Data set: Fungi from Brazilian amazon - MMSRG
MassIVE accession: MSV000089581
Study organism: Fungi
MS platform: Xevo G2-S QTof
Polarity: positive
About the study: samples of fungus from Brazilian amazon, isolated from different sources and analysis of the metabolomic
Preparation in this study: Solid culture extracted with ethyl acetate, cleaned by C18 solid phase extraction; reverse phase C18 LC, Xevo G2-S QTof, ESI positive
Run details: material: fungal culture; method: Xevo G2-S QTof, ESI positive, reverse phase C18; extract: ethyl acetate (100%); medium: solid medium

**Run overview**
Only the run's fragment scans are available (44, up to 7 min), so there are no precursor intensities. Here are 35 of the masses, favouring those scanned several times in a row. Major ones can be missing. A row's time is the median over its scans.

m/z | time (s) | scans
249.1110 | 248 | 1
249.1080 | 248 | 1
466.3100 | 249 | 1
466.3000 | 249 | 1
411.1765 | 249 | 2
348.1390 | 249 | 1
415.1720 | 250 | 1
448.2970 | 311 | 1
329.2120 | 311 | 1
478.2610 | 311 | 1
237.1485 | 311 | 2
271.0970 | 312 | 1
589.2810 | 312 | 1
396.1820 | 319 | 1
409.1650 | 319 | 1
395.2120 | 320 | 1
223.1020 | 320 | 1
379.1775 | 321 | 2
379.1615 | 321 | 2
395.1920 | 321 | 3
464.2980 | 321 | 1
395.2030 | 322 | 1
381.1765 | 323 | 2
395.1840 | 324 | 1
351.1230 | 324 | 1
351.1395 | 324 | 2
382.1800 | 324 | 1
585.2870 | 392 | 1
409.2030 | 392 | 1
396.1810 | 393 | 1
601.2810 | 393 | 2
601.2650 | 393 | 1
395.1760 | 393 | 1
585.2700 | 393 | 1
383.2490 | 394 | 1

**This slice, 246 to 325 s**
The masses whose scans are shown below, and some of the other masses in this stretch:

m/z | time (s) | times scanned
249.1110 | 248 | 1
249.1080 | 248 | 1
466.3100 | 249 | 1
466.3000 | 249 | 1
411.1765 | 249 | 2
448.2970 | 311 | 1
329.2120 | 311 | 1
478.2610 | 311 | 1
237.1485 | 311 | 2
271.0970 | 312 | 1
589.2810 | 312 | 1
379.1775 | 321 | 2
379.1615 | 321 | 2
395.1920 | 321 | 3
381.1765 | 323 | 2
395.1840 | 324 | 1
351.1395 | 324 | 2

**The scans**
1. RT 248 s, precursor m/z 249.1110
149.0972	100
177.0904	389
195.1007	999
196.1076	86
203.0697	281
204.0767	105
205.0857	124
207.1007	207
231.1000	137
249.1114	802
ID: Ion formula probably C14H17O4+.
Peak assignments:
249.1114 precursor
231.1000 C14H15O3+
207.1007 C12H15O3+
205.0857 C12H13O3+
203.0697 C12H11O3+
195.1007 C11H15O3+
177.0904 C11H13O2+
149.0972 C10H13O+

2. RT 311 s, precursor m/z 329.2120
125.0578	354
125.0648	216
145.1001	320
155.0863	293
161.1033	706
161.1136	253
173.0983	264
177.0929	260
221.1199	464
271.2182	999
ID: Ion formula probably C21H29O3+. Much of the strong signal is not assigned to this ion.

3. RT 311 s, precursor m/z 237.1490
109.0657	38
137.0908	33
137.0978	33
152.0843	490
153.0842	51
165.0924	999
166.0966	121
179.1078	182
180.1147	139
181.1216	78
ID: Likely formula C14H20O3 ([M+H]+, ion C14H21O3+).
Peak assignments:
181.1216 C11H17O2+
179.1078 C11H15O2+
165.0924 C10H13O2+
Possible structures for C14H20O3 [M+H]+ (probability):
21% 2-methoxy-2,5,7,8-tetramethyl-3,4-dihydrochromen-6-ol, COC1(C)CCc2c(C)c(O)c(C)c(C)c2O1
12% Cc1c(C)c2c(c(C)c1O)CCC(C)(CO)O2
4% 2-ethyl-5,7,8-trimethyl-3,4-dihydrochromene-2,6-diol, CCC1(O)CCc2c(C)c(O)c(C)c(C)c2O1
63% not listed

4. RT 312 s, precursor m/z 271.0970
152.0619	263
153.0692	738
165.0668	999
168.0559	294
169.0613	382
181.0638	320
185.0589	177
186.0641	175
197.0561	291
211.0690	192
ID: Likely formula C16H14O4 ([M+H]+, ion C16H15O4+). Much of the strong signal is not assigned to this ion.

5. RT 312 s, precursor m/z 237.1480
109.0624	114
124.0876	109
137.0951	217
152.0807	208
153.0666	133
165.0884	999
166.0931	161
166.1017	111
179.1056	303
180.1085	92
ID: The ion is C14H21O3+. A better scan would help confirm this. Much of the strong signal is not assigned to this ion.

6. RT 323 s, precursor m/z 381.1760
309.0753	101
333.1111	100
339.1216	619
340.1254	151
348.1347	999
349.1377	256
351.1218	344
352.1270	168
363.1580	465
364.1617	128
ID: Likely formula C23H24O5 ([M+H]+, ion C23H25O5+).
Peak assignments:
363.1580 C23H23O4+
351.1218 C21H19O5+
339.1216 C20H19O5+
333.1111 C21H17O4+
309.0753 C18H13O5+
Possible structures for C23H24O5 [M+H]+ (probability):
39% Penicitrinone A, Cc1c2c(c3oc4cc(=O)c(C)c5c-4c(c3c1O)OC(C)C5C)OC(C)C2C
3% CC=C(C)c1c(C)c(O)cc2oc3c4c(c(C)c(O)c3c(=O)c12)C(C)C(C)O4 (in silico)
58% not listed

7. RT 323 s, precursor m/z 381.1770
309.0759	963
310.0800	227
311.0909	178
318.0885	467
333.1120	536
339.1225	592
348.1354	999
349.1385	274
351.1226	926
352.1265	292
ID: Reads as metal adduct ion.

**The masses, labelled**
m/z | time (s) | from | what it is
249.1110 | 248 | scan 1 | tentatively C14H17O4+
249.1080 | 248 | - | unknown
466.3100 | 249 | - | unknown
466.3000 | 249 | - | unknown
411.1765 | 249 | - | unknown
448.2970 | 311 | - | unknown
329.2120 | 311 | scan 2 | tentatively C21H29O3+ (the spectrum may be mixed)
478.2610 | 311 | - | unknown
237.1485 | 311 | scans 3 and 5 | probably C14H20O3 [M+H]+
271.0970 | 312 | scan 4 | probably C16H14O4 [M+H]+ (the spectrum may be mixed)
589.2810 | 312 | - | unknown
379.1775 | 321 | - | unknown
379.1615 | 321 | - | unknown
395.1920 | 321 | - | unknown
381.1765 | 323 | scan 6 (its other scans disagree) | probably C23H24O5 [M+H]+
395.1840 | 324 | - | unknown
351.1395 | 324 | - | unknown